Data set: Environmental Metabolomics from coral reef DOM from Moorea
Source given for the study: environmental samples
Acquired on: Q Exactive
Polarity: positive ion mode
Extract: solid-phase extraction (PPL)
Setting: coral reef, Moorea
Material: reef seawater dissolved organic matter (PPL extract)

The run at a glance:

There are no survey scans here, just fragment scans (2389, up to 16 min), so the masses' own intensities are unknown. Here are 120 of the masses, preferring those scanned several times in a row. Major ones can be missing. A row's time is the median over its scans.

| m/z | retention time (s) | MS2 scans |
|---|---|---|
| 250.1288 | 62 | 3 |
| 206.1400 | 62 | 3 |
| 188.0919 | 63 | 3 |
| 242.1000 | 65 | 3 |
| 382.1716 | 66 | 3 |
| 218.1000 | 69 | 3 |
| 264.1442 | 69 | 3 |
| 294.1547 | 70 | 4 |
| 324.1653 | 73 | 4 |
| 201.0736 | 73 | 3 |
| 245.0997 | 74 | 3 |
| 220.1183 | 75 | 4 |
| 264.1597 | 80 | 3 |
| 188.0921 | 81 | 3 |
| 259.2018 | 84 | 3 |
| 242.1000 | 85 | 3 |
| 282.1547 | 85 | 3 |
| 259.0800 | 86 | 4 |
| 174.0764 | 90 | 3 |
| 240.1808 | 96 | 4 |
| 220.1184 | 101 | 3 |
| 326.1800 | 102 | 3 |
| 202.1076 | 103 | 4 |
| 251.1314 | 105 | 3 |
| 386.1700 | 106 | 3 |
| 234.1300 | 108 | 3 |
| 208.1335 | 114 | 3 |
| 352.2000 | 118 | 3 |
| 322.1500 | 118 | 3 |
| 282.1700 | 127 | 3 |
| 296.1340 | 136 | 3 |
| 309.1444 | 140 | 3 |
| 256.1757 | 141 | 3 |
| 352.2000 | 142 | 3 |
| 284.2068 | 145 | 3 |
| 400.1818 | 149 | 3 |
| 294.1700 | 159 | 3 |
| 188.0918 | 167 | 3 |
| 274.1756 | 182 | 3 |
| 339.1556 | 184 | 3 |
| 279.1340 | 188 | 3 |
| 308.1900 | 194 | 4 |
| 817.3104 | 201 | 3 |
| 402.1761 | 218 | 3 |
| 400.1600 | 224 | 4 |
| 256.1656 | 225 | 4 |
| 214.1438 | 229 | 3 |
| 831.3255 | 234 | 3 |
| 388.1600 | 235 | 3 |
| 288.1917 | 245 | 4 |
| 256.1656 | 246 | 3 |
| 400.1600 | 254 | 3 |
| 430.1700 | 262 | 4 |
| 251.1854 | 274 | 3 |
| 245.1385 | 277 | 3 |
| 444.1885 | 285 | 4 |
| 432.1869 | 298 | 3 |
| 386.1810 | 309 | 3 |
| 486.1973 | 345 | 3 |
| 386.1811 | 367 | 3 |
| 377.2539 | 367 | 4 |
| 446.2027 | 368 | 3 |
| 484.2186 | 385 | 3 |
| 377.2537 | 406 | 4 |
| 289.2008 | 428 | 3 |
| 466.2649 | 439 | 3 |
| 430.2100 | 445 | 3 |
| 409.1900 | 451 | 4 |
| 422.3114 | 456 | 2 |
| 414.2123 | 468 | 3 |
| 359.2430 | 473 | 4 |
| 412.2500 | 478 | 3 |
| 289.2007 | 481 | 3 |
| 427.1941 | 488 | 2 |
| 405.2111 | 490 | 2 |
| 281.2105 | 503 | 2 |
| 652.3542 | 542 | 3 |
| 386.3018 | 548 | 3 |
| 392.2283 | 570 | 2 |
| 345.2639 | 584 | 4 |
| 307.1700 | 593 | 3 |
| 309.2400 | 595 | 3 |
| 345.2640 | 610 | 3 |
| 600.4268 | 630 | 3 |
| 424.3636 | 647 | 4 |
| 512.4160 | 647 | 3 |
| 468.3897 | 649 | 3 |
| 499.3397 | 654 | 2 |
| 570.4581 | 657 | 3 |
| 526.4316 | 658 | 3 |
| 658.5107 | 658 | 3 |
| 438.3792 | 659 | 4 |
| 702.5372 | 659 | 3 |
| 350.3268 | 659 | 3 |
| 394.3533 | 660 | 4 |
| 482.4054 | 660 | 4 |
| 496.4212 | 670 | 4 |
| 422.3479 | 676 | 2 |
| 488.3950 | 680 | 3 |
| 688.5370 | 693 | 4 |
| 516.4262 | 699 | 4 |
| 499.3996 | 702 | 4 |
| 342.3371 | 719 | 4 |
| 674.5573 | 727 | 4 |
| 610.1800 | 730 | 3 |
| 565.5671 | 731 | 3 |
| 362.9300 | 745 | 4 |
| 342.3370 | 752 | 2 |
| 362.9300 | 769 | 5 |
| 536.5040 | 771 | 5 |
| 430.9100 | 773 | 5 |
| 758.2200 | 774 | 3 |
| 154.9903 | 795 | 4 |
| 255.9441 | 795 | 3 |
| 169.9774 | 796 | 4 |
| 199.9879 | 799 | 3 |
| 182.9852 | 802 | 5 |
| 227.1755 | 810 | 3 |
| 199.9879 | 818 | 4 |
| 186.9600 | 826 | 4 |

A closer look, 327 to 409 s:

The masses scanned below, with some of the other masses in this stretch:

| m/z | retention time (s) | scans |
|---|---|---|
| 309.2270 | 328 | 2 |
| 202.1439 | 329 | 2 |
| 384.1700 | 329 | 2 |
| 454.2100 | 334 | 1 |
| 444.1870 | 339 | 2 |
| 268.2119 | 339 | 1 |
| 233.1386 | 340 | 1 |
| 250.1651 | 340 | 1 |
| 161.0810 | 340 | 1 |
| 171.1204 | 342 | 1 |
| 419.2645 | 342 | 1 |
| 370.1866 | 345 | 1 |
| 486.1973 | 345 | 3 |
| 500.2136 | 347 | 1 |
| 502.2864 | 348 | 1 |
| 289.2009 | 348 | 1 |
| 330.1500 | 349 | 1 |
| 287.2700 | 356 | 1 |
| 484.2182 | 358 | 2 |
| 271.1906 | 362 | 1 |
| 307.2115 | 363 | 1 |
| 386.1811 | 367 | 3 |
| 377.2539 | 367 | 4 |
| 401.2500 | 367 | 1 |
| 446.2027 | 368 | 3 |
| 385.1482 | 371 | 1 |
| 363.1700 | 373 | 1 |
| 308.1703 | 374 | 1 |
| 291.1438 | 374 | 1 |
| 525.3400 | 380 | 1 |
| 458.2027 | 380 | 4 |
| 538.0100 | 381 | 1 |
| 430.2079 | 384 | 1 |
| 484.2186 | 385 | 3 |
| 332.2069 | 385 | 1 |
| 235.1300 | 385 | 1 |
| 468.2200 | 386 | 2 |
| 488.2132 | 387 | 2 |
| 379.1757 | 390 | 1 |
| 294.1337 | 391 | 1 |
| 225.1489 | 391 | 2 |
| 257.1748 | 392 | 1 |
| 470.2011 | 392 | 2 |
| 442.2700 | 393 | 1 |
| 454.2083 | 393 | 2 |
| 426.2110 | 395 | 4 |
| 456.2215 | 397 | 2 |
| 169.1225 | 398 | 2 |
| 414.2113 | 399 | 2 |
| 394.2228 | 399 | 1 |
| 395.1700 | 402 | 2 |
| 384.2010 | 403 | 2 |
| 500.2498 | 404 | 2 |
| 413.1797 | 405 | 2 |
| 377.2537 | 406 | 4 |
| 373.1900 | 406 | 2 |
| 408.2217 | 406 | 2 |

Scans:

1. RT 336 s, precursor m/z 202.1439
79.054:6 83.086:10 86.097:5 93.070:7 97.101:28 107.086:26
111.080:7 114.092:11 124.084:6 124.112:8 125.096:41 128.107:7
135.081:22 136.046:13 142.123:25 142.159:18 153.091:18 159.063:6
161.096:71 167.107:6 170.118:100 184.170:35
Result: The ion is C10H20NO3+.
Fragment ions:
  79.054 C6H7+
  83.086 C6H11+
  86.097 C5H12N+
  93.070 C7H9+
  97.101 C7H13+
  107.086 C8H11+
  111.080 C7H11O+ (loss of C3H9NO2)
  114.092 C6H12NO+ (loss of C4H8O2)
  124.112 C8H14N+ (loss of C2H6O3)
  125.096 C8H13O+ (loss of C2H7NO2)
  128.107 C7H14NO+ (loss of C3H6O2)
  135.081 C9H11O+
  142.123 C8H16NO+ (loss of C2H4O2)
  153.091 C9H13O2+
  167.107 C10H15O2+ (loss of H2O + NH3)
  170.118 C9H16NO2+ (loss of CH4O)

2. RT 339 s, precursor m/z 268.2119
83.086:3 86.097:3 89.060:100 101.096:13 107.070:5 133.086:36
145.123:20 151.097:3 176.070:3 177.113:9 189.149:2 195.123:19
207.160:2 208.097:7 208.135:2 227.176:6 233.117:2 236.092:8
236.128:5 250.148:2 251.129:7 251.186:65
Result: Tetraethyleneglycol monobutyl ether, CCCCOCCOCCOCCOCCO; C12H26O5, [M+NH4]+. No standard was run.
Fragment ions:
  89.060 C4H9O2+ (*CCOCCO)
  101.096 C6H13O+ (*CCOCCCC)
  107.070 C4H11O3+ (*OCCOCCO)
  133.086 C6H13O3+ (*CCOCCOCCO)
  145.123 C8H17O2+ (*CCOCCOCCCC)
  195.123 C8H19O5+ (*OCCOCCOCCOCCO)
  251.186 C12H27O5+ (loss of NH3)
Ranked candidates for C12H26O5 [M+NH4]+:
  Tetraethyleneglycol monobutyl ether, CCCCOCCOCCOCCOCCO 0.90
  not listed 0.10

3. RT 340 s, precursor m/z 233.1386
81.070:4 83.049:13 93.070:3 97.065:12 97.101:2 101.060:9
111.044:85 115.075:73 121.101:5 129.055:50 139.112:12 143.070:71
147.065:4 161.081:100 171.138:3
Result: C11H21O5+; most likely C11H20O5 as [M+H]+. No structure assigned.
Fragment ions:
  83.049 C5H7O+
  97.065 C6H9O+
  101.060 C5H9O2+
  111.044 C6H7O2+
  115.075 C6H11O2+
  121.101 C9H13+
  129.055 C6H9O3+
  139.112 C9H15O+ (loss of C2H6O4)
  143.070 C7H11O3+ (loss of C4H10O2)
  147.065 C6H11O4+ (loss of C5H10O)
  161.081 C7H13O4+ (loss of C4H8O)
Ranked candidates for C11H20O5 [M+H]+:
  6-O-(4-hydroxybutyl) 1-O-methyl hexanedioate, COC(=O)CCCCC(=O)OCCCCO 0.24
  7-(4-hydroxybutoxy)-7-oxoheptanoic acid, O=C(O)CCCCCC(=O)OCCCCO 0.16
  neopentyl glycol adipate, CC(C)(CO)COC(=O)CCCCC(=O)O 0.03
  not listed 0.57

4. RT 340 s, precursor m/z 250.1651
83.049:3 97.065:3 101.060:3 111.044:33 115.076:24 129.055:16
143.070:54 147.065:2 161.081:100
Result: Comes out with scan 3, and together they fit one molecule, C11H20O5, as [M+H]+ there and [M+NH4]+ here. So this ion is probably C11H24NO5+.
Fragment ions:
  111.044 C6H7O2+
  115.076 C6H11O2+
  129.055 C6H9O3+
  161.081 C7H13O4+ (loss of C4H11NO)
Ranked candidates for C11H20O5 [M+NH4]+:
  7-(4-hydroxybutoxy)-7-oxoheptanoic acid, O=C(O)CCCCCC(=O)OCCCCO 0.11
  6-O-(4-hydroxybutyl) 1-O-methyl hexanedioate, COC(=O)CCCCC(=O)OCCCCO 0.08
  not listed 0.81

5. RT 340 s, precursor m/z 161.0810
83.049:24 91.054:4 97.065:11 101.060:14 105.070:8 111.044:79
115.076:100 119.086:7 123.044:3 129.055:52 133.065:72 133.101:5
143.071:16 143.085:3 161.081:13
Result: The ion is C7H13O4+. Possibly formed in the source.
Fragment ions:
  83.049 C5H7O+ (loss of C2H6O3)
  97.065 C6H9O+ (loss of CH2O2 + H2O)
  101.060 C5H9O2+ (loss of C2H4O2)
  111.044 C6H7O2+
  115.076 C6H11O2+ (loss of CH2O2)
  129.055 C6H9O3+ (loss of CH4O)
  143.071 C7H11O3+ (loss of H2O)
  161.081 C7H13O4+ precursor

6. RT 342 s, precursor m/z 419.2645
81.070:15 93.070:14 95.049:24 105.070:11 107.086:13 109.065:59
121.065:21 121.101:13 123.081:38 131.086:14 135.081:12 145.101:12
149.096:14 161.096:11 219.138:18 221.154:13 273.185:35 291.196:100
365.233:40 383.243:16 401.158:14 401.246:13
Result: C21H39O8+; most likely C21H38O8 as [M+H]+. No structure assigned.
Fragment ions:
  81.070 C6H9+
  93.070 C7H9+
  95.049 C6H7O+
  105.070 C8H9+
  107.086 C8H11+
  109.065 C7H9O+
  121.065 C8H9O+
  121.101 C9H13+
  123.081 C8H11O+
  131.086 C10H11+
  135.081 C9H11O+
  145.101 C11H13+
  149.096 C10H13O+
  161.096 C11H13O+
  219.138 C14H19O2+
  221.154 C14H21O2+
  273.185 C18H25O2+
  291.196 C18H27O3+
  365.233 C21H33O5+ (loss of 3 H2O)
  383.243 C21H35O6+ (loss of 2 H2O)

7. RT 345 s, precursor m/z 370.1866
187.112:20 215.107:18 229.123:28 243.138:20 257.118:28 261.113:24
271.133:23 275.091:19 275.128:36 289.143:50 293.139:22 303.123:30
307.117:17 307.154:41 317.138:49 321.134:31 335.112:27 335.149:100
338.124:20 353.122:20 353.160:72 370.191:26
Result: C18H28NO7+; most likely C18H24O7 as [M+NH4]+. No structure assigned.
Fragment ions:
  187.112 C13H15O+
  229.123 C15H17O2+
  243.138 C16H19O2+
  257.118 C16H17O3+
  261.113 C15H17O4+
  271.133 C17H19O3+
  275.091 C15H15O5+
  275.128 C16H19O4+
  289.143 C17H21O4+
  293.139 C16H21O5+ (loss of C2H7NO2)
  303.123 C17H19O5+
  307.117 C16H19O6+
  307.154 C17H23O5+ (loss of CH5NO2)
  317.138 C18H21O5+ (loss of 2 H2O + NH3)
  321.134 C17H21O6+
  335.149 C18H23O6+ (loss of H2O + NH3)
  353.160 C18H25O7+ (loss of NH3)
  370.191 C18H28NO7+ precursor

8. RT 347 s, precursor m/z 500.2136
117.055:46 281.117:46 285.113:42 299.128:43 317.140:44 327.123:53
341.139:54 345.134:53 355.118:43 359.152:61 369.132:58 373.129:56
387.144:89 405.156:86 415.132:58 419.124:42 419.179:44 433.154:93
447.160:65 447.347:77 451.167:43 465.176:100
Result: The ion is C23H34NO11+.
Fragment ions:
  117.055 C5H9O3+
  341.139 C20H21O5+
  355.118 C20H19O6+
  373.129 C20H21O7+
  387.144 C21H23O7+
  405.156 C21H25O8+
  419.179 C18H29NO10+•
  465.176 C23H29O10+ (loss of H2O + NH3)

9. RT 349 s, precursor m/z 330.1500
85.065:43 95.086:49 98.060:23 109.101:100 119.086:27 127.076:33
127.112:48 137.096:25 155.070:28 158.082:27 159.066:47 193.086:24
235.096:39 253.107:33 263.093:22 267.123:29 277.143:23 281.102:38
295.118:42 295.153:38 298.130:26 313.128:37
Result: Tentative formulas, best first: C19H21FNO3+ 0.09. By mass alone: 159.066 C7H11O4+, 158.082 C7H12NO3+, 155.070 C8H11O3+, 137.096 C9H13O+, 127.112 C8H15O+, 127.076 C7H11O2+, 119.086 C9H11+, 109.101 C8H13+, 98.060 C5H8NO+, 95.086 C7H11+, 85.065 C5H9O+.

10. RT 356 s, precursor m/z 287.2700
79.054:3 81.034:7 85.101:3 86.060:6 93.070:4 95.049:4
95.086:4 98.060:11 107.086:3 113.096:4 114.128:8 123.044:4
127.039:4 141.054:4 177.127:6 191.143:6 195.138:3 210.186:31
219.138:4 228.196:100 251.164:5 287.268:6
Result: The ion is C16H35N2O2+.
Fragment ions:
  81.034 C5H5O+
  86.060 C4H8NO+
  95.086 C7H11+
  98.060 C5H8NO+
  113.096 C7H13O+
  114.128 C7H16N+
  210.186 C13H24NO+
  228.196 C13H26NO2+ (loss of C3H9N)
  287.268 C16H35N2O2+ precursor

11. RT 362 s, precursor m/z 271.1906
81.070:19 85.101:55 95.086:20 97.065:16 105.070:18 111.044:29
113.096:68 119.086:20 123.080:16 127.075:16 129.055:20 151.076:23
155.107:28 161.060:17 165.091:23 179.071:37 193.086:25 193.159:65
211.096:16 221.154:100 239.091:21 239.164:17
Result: C15H27O4+; most likely C15H26O4 as [M+H]+. No structure assigned.
Fragment ions:
  81.070 C6H9+
  85.101 C6H13+
  95.086 C7H11+
  97.065 C6H9O+
  105.070 C8H9+
  111.044 C6H7O2+
  113.096 C7H13O+
  119.086 C9H11+
  123.080 C8H11O+
  127.075 C7H11O2+
  129.055 C6H9O3+
  155.107 C9H15O2+
  193.159 C13H21O+ (loss of C2H6O3)
  221.154 C14H21O2+
  239.164 C14H23O3+ (loss of CH4O)

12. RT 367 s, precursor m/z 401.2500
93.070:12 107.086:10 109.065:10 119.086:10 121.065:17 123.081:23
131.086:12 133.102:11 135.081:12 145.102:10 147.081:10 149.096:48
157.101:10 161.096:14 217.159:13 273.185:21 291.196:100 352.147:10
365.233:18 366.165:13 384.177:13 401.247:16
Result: By mass alone: 157.101 C12H13+, 149.096 C10H13O+, 145.102 C11H13+, 135.081 C9H11O+, 133.102 C10H13+, 131.086 C10H11+, 123.081 C8H11O+, 121.065 C8H9O+, 119.086 C9H11+, 109.065 C7H9O+, 107.086 C8H11+, 93.070 C7H9+.

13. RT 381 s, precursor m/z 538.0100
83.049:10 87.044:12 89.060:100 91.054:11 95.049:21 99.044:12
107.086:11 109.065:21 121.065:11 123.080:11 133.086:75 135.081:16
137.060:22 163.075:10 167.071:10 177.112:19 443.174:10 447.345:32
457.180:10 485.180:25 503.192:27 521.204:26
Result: By mass alone: 167.071 C9H11O3+, 137.060 C8H9O2+, 133.086 C6H13O3+, 123.080 C8H11O+, 121.065 C8H9O+, 109.065 C7H9O+, 107.086 C8H11+, 99.044 C5H7O2+, 95.049 C6H7O+, 91.054 C7H7+, 89.060 C4H9O2+, 87.044 C4H7O2+, 83.049 C5H7O+.

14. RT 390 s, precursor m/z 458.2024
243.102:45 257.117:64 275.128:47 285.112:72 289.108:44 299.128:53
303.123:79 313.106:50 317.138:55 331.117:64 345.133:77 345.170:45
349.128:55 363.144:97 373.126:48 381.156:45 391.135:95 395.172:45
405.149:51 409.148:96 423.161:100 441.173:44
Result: C21H32NO10+; most likely C21H28O10 as [M+NH4]+. No structure assigned.
Fragment ions:
  243.102 C15H15O3+
  275.128 C16H19O4+
  299.128 C18H19O4+
  313.106 C18H17O5+
  317.138 C18H21O5+
  331.117 C18H19O6+
  345.133 C19H21O6+
  345.170 C20H25O5+
  349.128 C18H21O7+
  363.144 C19H23O7+
  409.148 C20H25O9+

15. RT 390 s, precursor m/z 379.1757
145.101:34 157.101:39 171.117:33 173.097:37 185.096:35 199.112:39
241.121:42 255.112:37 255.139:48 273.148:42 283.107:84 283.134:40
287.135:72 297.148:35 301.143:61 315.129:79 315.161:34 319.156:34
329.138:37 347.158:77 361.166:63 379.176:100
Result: C20H27O7+; most likely C20H26O7 as [M+H]+. No structure assigned.
Fragment ions:
  145.101 C11H13+
  157.101 C12H13+
  171.117 C13H15+
  173.097 C12H13O+
  185.096 C13H13O+
  199.112 C14H15O+
  255.139 C17H19O2+
  283.134 C18H19O3+
  297.148 C19H21O3+
  301.143 C18H21O4+ (loss of C2H6O3)
  329.138 C19H21O5+
  361.166 C20H25O6+ (loss of H2O)
  379.176 C20H27O7+ precursor

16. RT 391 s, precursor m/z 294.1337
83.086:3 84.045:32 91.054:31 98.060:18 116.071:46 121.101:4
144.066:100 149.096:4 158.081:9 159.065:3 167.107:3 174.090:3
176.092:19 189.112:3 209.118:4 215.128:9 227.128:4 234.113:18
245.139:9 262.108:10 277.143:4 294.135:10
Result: [M+H]+ of C15H19NO5; best candidate, uncertain: dimethyl 2-[(2-phenylacetyl)amino]pentanedioate, COC(=O)CCC(NC(=O)Cc1ccccc1)C(=O)OC. Likely class: Carboxylic acids and derivatives.
Fragment ions:
  84.045 C4H6NO+
  91.054 C7H7+
  98.060 C5H8NO+
  116.071 C5H10NO2+
  121.101 C9H13+
  144.066 C6H10NO3+
  149.096 C10H13O+
  158.081 C7H12NO3+
  176.092 C7H14NO4+
  209.118 C12H17O3+ (loss of C3H3NO2)
  234.113 C13H16NO3+ (loss of C2H4O2)
  262.108 C14H16NO4+ (loss of CH4O)
  294.135 C15H20NO5+ precursor
Ranked candidates for C15H19NO5 [M+H]+:
  dimethyl 2-[(2-phenylacetyl)amino]pentanedioate, COC(=O)CCC(NC(=O)Cc1ccccc1)C(=O)OC 0.55
  2-(3-phenylpropanoylamino)hexanedioic acid, O=C(O)CCCC(NC(=O)CCc1ccccc1)C(=O)O 0.09
  not listed 0.36

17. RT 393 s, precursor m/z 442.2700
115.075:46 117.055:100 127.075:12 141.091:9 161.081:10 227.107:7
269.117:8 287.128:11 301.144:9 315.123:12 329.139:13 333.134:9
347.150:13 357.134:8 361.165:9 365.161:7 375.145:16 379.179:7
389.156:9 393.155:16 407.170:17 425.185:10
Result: Tentative formulas, best first: C25H36N3O4+ 0.19. By mass alone: 161.081 C7H13O4+, 141.091 C8H13O2+, 127.075 C7H11O2+, 117.055 C5H9O3+, 115.075 C6H11O2+.

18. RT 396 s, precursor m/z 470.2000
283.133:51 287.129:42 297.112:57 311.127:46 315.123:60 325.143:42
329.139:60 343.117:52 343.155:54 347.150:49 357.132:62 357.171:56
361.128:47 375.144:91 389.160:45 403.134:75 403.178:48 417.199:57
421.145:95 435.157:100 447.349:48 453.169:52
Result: The ion is C22H32NO10+.

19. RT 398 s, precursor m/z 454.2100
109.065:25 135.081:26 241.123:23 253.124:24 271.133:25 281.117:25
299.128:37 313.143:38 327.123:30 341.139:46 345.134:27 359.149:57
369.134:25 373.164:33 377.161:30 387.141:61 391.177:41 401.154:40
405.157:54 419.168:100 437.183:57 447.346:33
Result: Losses from the precursor: NH3 to 437.183. By mass alone: 135.081 C9H11O+, 109.065 C7H9O+.

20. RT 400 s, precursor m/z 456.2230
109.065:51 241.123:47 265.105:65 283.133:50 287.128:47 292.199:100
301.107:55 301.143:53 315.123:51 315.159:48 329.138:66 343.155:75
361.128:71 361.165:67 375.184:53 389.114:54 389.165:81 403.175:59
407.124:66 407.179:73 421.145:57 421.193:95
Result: The ion is C22H34NO9+. A better scan would help confirm this.

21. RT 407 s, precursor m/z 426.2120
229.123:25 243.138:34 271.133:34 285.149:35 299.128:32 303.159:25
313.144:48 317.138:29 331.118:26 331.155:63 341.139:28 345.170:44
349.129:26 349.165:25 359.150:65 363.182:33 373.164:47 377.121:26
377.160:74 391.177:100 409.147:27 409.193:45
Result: C21H32NO8+; most likely C21H28O8 as [M+NH4]+. No structure assigned.
Fragment ions:
  229.123 C15H17O2+
  243.138 C16H19O2+
  285.149 C18H21O3+
  299.128 C18H19O4+
  303.159 C18H23O4+
  313.144 C19H21O4+
  317.138 C18H21O5+
  331.118 C18H19O6+
  331.155 C19H23O5+
  341.139 C20H21O5+
  345.170 C20H25O5+
  349.129 C18H21O7+
  349.165 C19H25O6+ (loss of C2H7NO2)
  359.150 C20H23O6+
  373.164 C21H25O6+ (loss of 2 H2O + NH3)
  377.160 C20H25O7+

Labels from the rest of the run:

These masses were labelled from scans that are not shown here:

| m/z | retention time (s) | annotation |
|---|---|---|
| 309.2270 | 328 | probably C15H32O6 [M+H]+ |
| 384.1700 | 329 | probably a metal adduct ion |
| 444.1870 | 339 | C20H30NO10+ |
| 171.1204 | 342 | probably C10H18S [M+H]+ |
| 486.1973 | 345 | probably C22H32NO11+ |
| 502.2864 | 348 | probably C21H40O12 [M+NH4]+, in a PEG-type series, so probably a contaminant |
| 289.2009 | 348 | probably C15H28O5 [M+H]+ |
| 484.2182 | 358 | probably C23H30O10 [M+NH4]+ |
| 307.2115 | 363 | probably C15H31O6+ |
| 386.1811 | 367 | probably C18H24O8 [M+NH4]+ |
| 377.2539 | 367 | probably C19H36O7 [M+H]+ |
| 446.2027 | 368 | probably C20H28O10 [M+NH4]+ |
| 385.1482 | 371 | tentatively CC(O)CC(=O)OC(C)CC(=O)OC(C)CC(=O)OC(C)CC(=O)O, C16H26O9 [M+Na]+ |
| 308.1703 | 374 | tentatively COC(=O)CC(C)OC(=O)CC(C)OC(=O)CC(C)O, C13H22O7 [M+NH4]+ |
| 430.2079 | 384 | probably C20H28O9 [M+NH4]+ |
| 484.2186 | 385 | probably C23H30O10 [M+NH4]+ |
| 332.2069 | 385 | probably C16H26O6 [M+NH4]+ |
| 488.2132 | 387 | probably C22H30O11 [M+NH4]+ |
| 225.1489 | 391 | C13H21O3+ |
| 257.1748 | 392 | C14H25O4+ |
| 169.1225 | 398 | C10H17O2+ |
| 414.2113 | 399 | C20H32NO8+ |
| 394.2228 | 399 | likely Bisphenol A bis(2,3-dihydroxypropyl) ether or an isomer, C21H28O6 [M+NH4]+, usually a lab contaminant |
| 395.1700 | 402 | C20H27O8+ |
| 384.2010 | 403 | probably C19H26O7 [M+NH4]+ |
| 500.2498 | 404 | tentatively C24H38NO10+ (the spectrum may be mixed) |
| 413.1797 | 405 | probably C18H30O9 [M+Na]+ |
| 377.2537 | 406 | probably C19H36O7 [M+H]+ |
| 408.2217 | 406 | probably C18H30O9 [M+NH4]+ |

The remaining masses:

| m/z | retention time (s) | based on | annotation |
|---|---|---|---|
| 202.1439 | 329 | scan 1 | C10H20NO3+ |
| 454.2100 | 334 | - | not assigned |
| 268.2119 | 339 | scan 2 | Tetraethyleneglycol monobutyl ether, C12H26O5 [M+NH4]+, usually a lab contaminant |
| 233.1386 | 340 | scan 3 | probably C11H20O5 [M+H]+ |
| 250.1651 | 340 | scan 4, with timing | probably [M+NH4]+ of the molecule that gives 233.1386 (C11H20O5) |
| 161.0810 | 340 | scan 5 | C7H13O4+ |
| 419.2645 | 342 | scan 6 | probably C21H38O8 [M+H]+ |
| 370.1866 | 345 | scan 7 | probably C18H24O7 [M+NH4]+ |
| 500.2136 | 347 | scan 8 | C23H34NO11+ |
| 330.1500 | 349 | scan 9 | not assigned |
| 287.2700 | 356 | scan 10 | C16H35N2O2+ |
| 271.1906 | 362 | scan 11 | probably C15H26O4 [M+H]+ |
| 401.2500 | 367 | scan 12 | not assigned |
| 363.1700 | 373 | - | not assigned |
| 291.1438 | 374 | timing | probably [M+H]+ of the molecule that gives 308.1703 (tentatively COC(=O)CC(C)OC(=O)CC(C)OC(=O)CC(C)O) |
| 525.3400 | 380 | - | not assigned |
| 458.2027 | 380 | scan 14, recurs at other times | probably C21H28O10 [M+NH4]+ (perhaps background, or a peak's tail) |
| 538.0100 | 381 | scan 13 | not assigned |
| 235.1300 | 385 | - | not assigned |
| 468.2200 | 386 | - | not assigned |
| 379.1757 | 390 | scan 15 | probably C20H26O7 [M+H]+ |
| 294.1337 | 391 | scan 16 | tentatively dimethyl 2-[(2-phenylacetyl)amino]pentanedioate, C15H19NO5 [M+H]+ |
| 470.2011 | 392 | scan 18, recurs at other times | probably C22H32NO10+ (perhaps background, or a peak's tail) |
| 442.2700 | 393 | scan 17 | not assigned |
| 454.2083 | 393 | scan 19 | not assigned |
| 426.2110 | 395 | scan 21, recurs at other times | probably C21H28O8 [M+NH4]+ (perhaps background, or a peak's tail) |
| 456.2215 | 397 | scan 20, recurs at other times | probably C22H34NO9+ (perhaps background, or a peak's tail) |
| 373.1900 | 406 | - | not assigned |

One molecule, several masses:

- At 340 s, 2 masses probably come from one molecule, C11H20O5: 233.1386 [M+H]+ and 250.1651 [M+NH4]+.
- At 374 s, 2 masses probably come from one molecule, tentatively COC(=O)CC(C)OC(=O)CC(C)OC(=O)CC(C)O (C13H22O7): 308.1703 [M+NH4]+ and 291.1438 [M+H]+.